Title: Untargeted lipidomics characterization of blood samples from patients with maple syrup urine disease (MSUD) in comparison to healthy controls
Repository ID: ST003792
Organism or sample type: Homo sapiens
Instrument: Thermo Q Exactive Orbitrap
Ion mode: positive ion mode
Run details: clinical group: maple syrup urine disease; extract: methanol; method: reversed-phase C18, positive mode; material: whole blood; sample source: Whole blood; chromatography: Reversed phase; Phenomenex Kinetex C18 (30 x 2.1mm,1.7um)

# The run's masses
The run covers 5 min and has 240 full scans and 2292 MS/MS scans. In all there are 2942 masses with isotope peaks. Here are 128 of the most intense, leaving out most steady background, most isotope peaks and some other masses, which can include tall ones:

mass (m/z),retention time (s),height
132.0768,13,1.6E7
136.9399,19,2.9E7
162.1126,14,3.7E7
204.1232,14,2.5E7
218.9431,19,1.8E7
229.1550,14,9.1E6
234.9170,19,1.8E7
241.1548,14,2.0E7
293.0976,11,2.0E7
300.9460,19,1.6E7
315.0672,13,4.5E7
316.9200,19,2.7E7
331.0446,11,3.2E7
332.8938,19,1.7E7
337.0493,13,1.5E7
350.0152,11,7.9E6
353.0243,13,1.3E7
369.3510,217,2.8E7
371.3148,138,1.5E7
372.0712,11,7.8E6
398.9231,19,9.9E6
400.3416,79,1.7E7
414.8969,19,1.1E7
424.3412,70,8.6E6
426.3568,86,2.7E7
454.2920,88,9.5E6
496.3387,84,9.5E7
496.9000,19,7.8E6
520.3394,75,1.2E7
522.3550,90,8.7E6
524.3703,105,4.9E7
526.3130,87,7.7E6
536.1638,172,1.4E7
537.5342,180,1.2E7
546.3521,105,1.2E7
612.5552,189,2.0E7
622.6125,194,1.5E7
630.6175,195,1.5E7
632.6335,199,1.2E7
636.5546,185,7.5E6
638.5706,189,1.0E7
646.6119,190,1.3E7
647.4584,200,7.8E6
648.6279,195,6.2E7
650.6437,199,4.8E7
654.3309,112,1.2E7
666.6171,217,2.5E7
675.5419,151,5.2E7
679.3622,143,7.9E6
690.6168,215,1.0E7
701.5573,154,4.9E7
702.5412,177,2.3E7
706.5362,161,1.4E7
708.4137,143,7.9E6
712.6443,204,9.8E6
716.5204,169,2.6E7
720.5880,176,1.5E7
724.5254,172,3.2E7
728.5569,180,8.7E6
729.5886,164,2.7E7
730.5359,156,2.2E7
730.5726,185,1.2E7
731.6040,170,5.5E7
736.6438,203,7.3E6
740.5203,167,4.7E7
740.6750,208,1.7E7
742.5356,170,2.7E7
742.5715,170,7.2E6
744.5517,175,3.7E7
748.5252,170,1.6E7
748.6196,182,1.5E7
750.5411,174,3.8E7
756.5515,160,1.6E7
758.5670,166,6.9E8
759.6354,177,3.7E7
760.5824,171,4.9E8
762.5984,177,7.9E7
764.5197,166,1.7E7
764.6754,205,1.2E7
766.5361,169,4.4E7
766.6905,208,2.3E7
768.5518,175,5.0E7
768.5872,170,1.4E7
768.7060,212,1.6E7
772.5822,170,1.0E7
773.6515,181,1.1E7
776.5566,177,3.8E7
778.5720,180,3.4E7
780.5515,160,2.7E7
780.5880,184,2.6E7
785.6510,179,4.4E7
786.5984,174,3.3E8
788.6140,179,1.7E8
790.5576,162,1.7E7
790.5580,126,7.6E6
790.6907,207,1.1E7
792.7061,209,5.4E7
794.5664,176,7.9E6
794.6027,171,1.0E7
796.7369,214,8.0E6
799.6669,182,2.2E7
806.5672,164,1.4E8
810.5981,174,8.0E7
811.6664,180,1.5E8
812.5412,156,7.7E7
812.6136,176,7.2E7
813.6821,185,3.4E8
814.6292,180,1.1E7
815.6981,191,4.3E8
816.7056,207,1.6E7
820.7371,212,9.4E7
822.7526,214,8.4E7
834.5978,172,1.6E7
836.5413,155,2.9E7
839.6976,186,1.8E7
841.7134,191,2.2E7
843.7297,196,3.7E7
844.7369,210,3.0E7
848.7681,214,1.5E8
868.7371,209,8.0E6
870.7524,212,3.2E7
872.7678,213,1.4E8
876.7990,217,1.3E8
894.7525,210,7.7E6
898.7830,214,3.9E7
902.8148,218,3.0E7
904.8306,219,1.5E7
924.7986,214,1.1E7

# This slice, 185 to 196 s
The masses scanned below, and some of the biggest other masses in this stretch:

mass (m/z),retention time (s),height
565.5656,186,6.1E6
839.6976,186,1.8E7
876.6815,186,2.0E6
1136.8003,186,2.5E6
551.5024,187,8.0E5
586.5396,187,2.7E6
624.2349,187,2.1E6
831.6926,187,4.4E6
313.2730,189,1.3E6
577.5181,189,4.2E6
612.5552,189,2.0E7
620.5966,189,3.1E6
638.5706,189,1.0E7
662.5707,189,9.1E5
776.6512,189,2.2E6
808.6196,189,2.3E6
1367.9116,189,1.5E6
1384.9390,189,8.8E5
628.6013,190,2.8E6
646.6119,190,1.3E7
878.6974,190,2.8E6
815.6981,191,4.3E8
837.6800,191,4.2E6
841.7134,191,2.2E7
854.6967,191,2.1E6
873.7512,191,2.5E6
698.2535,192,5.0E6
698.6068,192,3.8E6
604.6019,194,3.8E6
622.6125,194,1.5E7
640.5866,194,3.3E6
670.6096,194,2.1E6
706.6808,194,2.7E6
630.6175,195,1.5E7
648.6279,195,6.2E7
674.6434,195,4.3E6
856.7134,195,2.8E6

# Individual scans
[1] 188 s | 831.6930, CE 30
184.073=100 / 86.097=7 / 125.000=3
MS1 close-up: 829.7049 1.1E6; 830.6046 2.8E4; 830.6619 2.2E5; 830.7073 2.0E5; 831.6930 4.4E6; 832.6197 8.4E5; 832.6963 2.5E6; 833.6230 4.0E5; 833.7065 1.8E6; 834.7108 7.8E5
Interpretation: The ion is C47H96N2O7P+. This ion alone may not settle the call. (p = 0.98).
Peak formulas, by exact mass: 86.097 C5H12N+ | 184.073 C5H15NO4P+

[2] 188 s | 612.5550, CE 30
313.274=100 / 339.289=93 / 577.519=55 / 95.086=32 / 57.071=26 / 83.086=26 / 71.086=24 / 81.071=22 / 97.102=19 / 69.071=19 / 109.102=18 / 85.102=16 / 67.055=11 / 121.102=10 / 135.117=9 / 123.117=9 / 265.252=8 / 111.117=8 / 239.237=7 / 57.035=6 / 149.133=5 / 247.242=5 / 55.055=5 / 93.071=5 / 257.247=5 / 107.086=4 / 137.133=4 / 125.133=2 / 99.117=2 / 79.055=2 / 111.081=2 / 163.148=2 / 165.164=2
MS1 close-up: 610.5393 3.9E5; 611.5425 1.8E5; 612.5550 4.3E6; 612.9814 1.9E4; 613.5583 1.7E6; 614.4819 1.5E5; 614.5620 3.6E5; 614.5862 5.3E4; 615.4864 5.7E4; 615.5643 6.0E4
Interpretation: Level 3: DG 16:0_18:1 | C37H70O5 | [M+NH4]+.
Peak formulas, by exact mass: 55.055 C4H7+ | 57.035 C3H5O+ | 57.071 C4H9+ | 67.055 C5H7+ | 69.071 C5H9+ | 71.086 C5H11+ | 81.071 C6H9+ | 83.086 C6H11+ | 85.102 C6H13+ | 93.071 C7H9+ | 95.086 C7H11+ | 97.102 C7H13+ | 107.086 C8H11+ | 109.102 C8H13+ | 111.117 C8H15+ | 121.102 C9H13+ | 123.117 C9H15+ | 135.117 C10H15+ | 149.133 C11H17+ | 239.237 C16H31O+

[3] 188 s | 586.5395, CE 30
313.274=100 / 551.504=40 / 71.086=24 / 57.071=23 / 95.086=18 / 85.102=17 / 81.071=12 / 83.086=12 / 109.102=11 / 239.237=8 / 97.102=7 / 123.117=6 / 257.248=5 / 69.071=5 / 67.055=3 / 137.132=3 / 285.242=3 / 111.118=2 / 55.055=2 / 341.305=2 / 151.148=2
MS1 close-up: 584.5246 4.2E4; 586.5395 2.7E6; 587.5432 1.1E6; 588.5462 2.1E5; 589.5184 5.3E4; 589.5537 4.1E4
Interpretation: diacylglycerol; DG 16:0_16:0; C35H68O5; [M+NH4]+.
Peak formulas, by exact mass: 57.071 C4H9+ | 69.071 C5H9+ | 71.086 C5H11+ | 81.071 C6H9+ | 83.086 C6H11+ | 85.102 C6H13+ | 95.086 C7H11+ | 97.102 C7H13+ | 109.102 C8H13+ | 123.117 C9H15+

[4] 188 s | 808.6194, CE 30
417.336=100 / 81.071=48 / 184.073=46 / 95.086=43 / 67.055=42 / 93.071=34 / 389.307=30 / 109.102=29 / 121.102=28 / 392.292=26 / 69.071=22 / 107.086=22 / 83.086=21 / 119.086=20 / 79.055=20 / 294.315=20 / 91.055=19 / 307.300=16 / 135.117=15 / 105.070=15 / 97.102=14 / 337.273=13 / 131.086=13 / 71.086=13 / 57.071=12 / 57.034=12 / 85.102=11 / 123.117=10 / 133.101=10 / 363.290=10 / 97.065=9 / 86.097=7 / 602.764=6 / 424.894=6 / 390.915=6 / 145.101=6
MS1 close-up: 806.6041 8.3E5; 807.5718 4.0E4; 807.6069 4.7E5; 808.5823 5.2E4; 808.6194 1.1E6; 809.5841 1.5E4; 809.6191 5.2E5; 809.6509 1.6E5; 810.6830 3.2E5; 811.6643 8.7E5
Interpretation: The ion is C47H87NO7P+. (p = 0.95). Likely class: Glycerophospholipids. This scan alone may not settle the call.
Peak formulas, by exact mass: 57.034 C3H5O+ | 57.071 C4H9+ | 67.055 C5H7+ | 69.071 C5H9+ | 71.086 C5H11+ | 79.055 C6H7+ | 81.071 C6H9+ | 83.086 C6H11+ | 85.102 C6H13+ | 86.097 C5H12N+ | 91.055 C7H7+ | 93.071 C7H9+ | 95.086 C7H11+ | 97.065 C6H9O+ | 97.102 C7H13+ | 105.070 C8H9+ | 107.086 C8H11+ | 109.102 C8H13+ | 119.086 C9H11+ | 121.102 C9H13+ | 123.117 C9H15+ | 131.086 C10H11+ | 133.101 C10H13+ | 135.117 C10H15+ | 145.101 C11H13+ | 184.073 C5H15NO4P+ | 363.290 C23H39O3+ | 389.307 C25H41O3+

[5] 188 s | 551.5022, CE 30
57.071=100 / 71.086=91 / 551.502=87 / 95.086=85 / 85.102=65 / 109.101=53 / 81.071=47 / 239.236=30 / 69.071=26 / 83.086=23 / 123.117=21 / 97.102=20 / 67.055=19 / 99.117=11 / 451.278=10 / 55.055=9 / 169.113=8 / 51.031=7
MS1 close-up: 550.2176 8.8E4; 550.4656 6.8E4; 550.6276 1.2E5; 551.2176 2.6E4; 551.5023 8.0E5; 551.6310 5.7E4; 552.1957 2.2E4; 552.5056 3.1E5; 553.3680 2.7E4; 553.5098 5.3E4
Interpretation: Comes out with scan 3, and the two masses fit one molecule, C35H68O5, as [M+NH4]+ there and [M+H-H2O]+ here. Going by this scan only: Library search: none. No formula scored well.

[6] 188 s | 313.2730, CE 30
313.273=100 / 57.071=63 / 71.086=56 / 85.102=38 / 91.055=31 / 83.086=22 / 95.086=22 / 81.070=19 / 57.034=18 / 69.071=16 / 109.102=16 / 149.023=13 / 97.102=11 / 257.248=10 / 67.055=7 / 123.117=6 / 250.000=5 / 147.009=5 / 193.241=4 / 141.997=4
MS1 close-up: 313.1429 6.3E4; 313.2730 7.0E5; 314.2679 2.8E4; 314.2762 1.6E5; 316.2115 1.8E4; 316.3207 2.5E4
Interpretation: The ion is C19H37O3+. May be an in-source fragment. (p = 1.00).
Peak formulas, by exact mass: 57.034 C3H5O+ | 57.071 C4H9+ | 67.055 C5H7+ | 69.071 C5H9+ | 71.086 C5H11+ | 81.070 C6H9+ | 83.086 C6H11+ | 85.102 C6H13+ | 91.055 C7H7+ | 95.086 C7H11+ | 97.102 C7H13+ | 109.102 C8H13+ | 123.117 C9H15+ | 257.248 C16H33O2+ (loss of C3H4O) | 313.273 C19H37O3+ (precursor)

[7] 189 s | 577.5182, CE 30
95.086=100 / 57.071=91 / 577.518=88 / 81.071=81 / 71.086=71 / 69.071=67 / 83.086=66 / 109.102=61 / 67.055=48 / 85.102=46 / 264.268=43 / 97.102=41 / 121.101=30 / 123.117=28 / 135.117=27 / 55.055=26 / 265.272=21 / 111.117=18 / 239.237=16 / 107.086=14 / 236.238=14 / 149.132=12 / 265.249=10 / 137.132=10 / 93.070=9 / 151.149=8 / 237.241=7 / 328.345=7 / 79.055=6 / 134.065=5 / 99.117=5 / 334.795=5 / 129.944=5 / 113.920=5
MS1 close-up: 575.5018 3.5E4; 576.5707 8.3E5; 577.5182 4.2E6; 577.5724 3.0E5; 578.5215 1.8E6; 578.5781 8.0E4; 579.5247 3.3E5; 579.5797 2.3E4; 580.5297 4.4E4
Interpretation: Elutes with scan 2, and the two masses fit one molecule, C37H70O5, as [M+NH4]+ there and [M+H-H2O]+ here. The ion is then C37H69O4+.
Peak formulas, by exact mass: 55.055 C4H7+ | 57.071 C4H9+ | 67.055 C5H7+ | 69.071 C5H9+ | 71.086 C5H11+ | 79.055 C6H7+ | 81.071 C6H9+ | 83.086 C6H11+ | 85.102 C6H13+ | 93.070 C7H9+ | 95.086 C7H11+ | 97.102 C7H13+ | 99.117 C7H15+ | 107.086 C8H11+ | 109.102 C8H13+ | 111.117 C8H15+ | 121.101 C9H13+ | 123.117 C9H15+ | 135.117 C10H15+ | 137.132 C10H17+ | 149.132 C11H17+ | 151.149 C11H19+ | 577.518 C37H69O4+ (precursor)

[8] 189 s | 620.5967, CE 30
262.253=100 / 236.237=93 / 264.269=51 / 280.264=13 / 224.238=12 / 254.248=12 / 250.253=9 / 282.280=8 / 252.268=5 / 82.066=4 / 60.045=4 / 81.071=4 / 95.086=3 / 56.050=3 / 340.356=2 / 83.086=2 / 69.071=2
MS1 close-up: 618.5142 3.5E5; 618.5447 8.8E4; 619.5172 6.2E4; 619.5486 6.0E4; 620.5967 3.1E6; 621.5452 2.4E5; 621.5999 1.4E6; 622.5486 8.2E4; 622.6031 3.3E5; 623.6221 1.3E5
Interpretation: [M+H]+ of Cer 40:2;O2, C40H77NO3 (rule-based lipid annotation).
Peak formulas, by exact mass: 224.238 C15H30N+ | 254.248 C16H32NO+ | 282.280 C18H36NO+

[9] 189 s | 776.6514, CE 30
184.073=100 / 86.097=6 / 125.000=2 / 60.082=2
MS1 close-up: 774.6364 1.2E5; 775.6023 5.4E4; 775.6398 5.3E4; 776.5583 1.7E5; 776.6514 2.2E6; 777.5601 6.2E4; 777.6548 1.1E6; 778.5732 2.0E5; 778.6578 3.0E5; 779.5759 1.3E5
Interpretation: Lipid: PC O-36:0 (C44H90NO7P, [M+H]+).
Peak formulas, by exact mass: 86.097 C5H12N+ | 184.073 C5H15NO4P+

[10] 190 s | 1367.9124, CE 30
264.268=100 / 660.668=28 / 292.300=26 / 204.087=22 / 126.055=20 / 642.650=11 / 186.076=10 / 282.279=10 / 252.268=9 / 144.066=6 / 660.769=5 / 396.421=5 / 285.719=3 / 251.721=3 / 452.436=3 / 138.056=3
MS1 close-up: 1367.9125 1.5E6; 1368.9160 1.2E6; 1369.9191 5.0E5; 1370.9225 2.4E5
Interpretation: Tentative composition C70H131N2O23+. This ion alone may not settle the call.

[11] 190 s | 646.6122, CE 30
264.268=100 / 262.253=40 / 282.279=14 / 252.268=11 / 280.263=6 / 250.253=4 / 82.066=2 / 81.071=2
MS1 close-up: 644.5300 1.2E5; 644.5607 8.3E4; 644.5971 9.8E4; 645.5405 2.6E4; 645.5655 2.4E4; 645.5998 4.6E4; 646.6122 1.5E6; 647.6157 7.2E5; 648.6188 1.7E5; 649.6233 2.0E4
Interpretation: Level 3: Cer 42:3;O2 | C42H79NO3 | [M+H]+.

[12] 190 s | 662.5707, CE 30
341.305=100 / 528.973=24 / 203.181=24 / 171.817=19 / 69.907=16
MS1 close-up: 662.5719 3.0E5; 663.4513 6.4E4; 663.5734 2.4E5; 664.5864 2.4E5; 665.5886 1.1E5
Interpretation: Tentative composition C41H76NO5+.

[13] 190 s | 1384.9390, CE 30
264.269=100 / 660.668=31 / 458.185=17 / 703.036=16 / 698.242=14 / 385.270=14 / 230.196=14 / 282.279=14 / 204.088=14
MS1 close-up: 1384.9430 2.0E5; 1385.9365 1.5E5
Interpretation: Ion C70H134N3O23+, likely [M+NH4]+ of C70H130N2O23; structure open. (p = 0.72).
Peak formulas, by exact mass: 204.088 C8H14NO5+ | 264.269 C18H34N+ | 282.279 C18H36NO+ | 458.185 C24H28NO8+

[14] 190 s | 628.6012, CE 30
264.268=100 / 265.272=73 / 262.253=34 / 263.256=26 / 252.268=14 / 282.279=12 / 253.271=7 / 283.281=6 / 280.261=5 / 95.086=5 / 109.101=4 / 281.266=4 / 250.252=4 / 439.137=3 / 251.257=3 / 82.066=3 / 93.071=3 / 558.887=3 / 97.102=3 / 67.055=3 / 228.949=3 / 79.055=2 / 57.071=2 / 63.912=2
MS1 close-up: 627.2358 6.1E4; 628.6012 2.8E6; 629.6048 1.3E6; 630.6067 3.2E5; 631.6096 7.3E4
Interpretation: Level 3: Cer 42:3;O2 | C42H79NO3 | [M+H-H2O]+. Only the total of carbons and double bonds is known.
Peak formulas, by exact mass: 95.086 C7H11+ | 109.101 C8H13+

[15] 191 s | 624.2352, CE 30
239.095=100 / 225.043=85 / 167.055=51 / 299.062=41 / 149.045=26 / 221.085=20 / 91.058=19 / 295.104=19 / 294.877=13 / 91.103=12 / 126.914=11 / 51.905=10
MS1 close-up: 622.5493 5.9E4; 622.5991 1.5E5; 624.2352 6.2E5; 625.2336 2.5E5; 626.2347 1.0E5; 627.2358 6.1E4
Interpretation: Reads as siloxane background ion. (p = 0.95)

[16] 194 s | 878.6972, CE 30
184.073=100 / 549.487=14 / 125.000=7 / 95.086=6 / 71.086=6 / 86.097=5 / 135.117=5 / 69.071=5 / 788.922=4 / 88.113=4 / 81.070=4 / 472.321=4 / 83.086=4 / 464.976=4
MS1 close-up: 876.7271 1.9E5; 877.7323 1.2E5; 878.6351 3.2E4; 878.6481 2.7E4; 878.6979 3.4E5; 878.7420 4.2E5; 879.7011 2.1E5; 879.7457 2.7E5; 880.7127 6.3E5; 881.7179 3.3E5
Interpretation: Probably PC O-44:5, C52H96NO7P, as [M+H]+. (p = 0.83) The spectrum may be mixed.
Peak formulas, by exact mass: 69.071 C5H9+ | 71.086 C5H11+ | 81.070 C6H9+ | 86.097 C5H12N+ | 88.113 C5H14N+ | 95.086 C7H11+ | 125.000 C2H6O4P+ | 135.117 C10H15+ | 184.073 C5H15NO4P+ | 472.321 C25H47NO5P+

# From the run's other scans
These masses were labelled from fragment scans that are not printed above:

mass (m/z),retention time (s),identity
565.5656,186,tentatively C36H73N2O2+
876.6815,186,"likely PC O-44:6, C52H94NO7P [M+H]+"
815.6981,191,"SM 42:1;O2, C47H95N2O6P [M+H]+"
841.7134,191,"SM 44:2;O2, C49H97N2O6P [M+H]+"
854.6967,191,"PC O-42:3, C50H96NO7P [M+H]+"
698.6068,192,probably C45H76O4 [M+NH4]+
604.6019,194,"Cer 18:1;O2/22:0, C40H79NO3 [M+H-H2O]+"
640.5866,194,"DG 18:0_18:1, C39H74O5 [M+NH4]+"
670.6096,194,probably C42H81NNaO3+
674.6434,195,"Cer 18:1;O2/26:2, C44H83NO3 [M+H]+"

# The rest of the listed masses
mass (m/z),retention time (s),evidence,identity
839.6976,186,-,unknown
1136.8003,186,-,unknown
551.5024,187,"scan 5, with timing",probably [M+H-H2O]+ of the molecule that gives 586.5396 (DG 16:0_16:0)
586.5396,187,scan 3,"DG 16:0_16:0, C35H68O5 [M+NH4]+"
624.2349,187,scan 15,probably a siloxane background ion
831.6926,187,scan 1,probably C47H96N2O7P+
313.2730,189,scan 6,C19H37O3+
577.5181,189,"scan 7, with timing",probably [M+H-H2O]+ of the molecule that gives 612.5552 (DG 16:0_18:1)
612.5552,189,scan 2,"DG 16:0_18:1, C37H70O5 [M+NH4]+"
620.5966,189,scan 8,"Cer 40:2;O2, C40H77NO3 [M+H]+"
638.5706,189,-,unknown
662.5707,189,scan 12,tentatively C41H76NO5+
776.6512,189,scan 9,"PC O-36:0, C44H90NO7P [M+H]+"
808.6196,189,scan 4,probably C47H87NO7P+
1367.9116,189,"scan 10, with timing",probably [M+H]+ of the molecule that gives 1384.9390 (C70H130N2O23)
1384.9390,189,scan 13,probably C70H130N2O23 [M+NH4]+
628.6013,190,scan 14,"Cer 42:3;O2, C42H79NO3 [M+H-H2O]+"
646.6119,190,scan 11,"Cer 42:3;O2, C42H79NO3 [M+H]+"
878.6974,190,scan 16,"likely PC O-44:5, C52H96NO7P [M+H]+ (the spectrum may be mixed)"
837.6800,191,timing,probably [M+Na]+ of the molecule that gives 815.6981 (SM 42:1;O2)
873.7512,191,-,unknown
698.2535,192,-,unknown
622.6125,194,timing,probably [M+H]+ of the molecule that gives 604.6019 (Cer 18:1;O2/22:0)
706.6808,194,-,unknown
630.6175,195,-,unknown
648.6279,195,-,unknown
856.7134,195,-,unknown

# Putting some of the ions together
- At 187 s, 2 masses probably come from one molecule, DG 16:0_16:0 (C35H68O5): 586.5396 [M+NH4]+ and 551.5024 [M+H-H2O]+.
- At 189 s, 2 masses probably come from one molecule, DG 16:0_18:1 (C37H70O5): 612.5552 [M+NH4]+ and 577.5181 [M+H-H2O]+.
- At 189 s, 2 masses probably come from one molecule, C70H130N2O23: 1384.9390 [M+NH4]+ and 1367.9116 [M+H]+.
- At 191 s, 2 masses probably come from one molecule, SM 42:1;O2 (C47H95N2O6P): 815.6981 [M+H]+ and 837.6800 [M+Na]+.
- At 194 s, 2 masses probably come from one molecule, Cer 18:1;O2/22:0 (C40H79NO3): 604.6019 [M+H-H2O]+ and 622.6125 [M+H]+.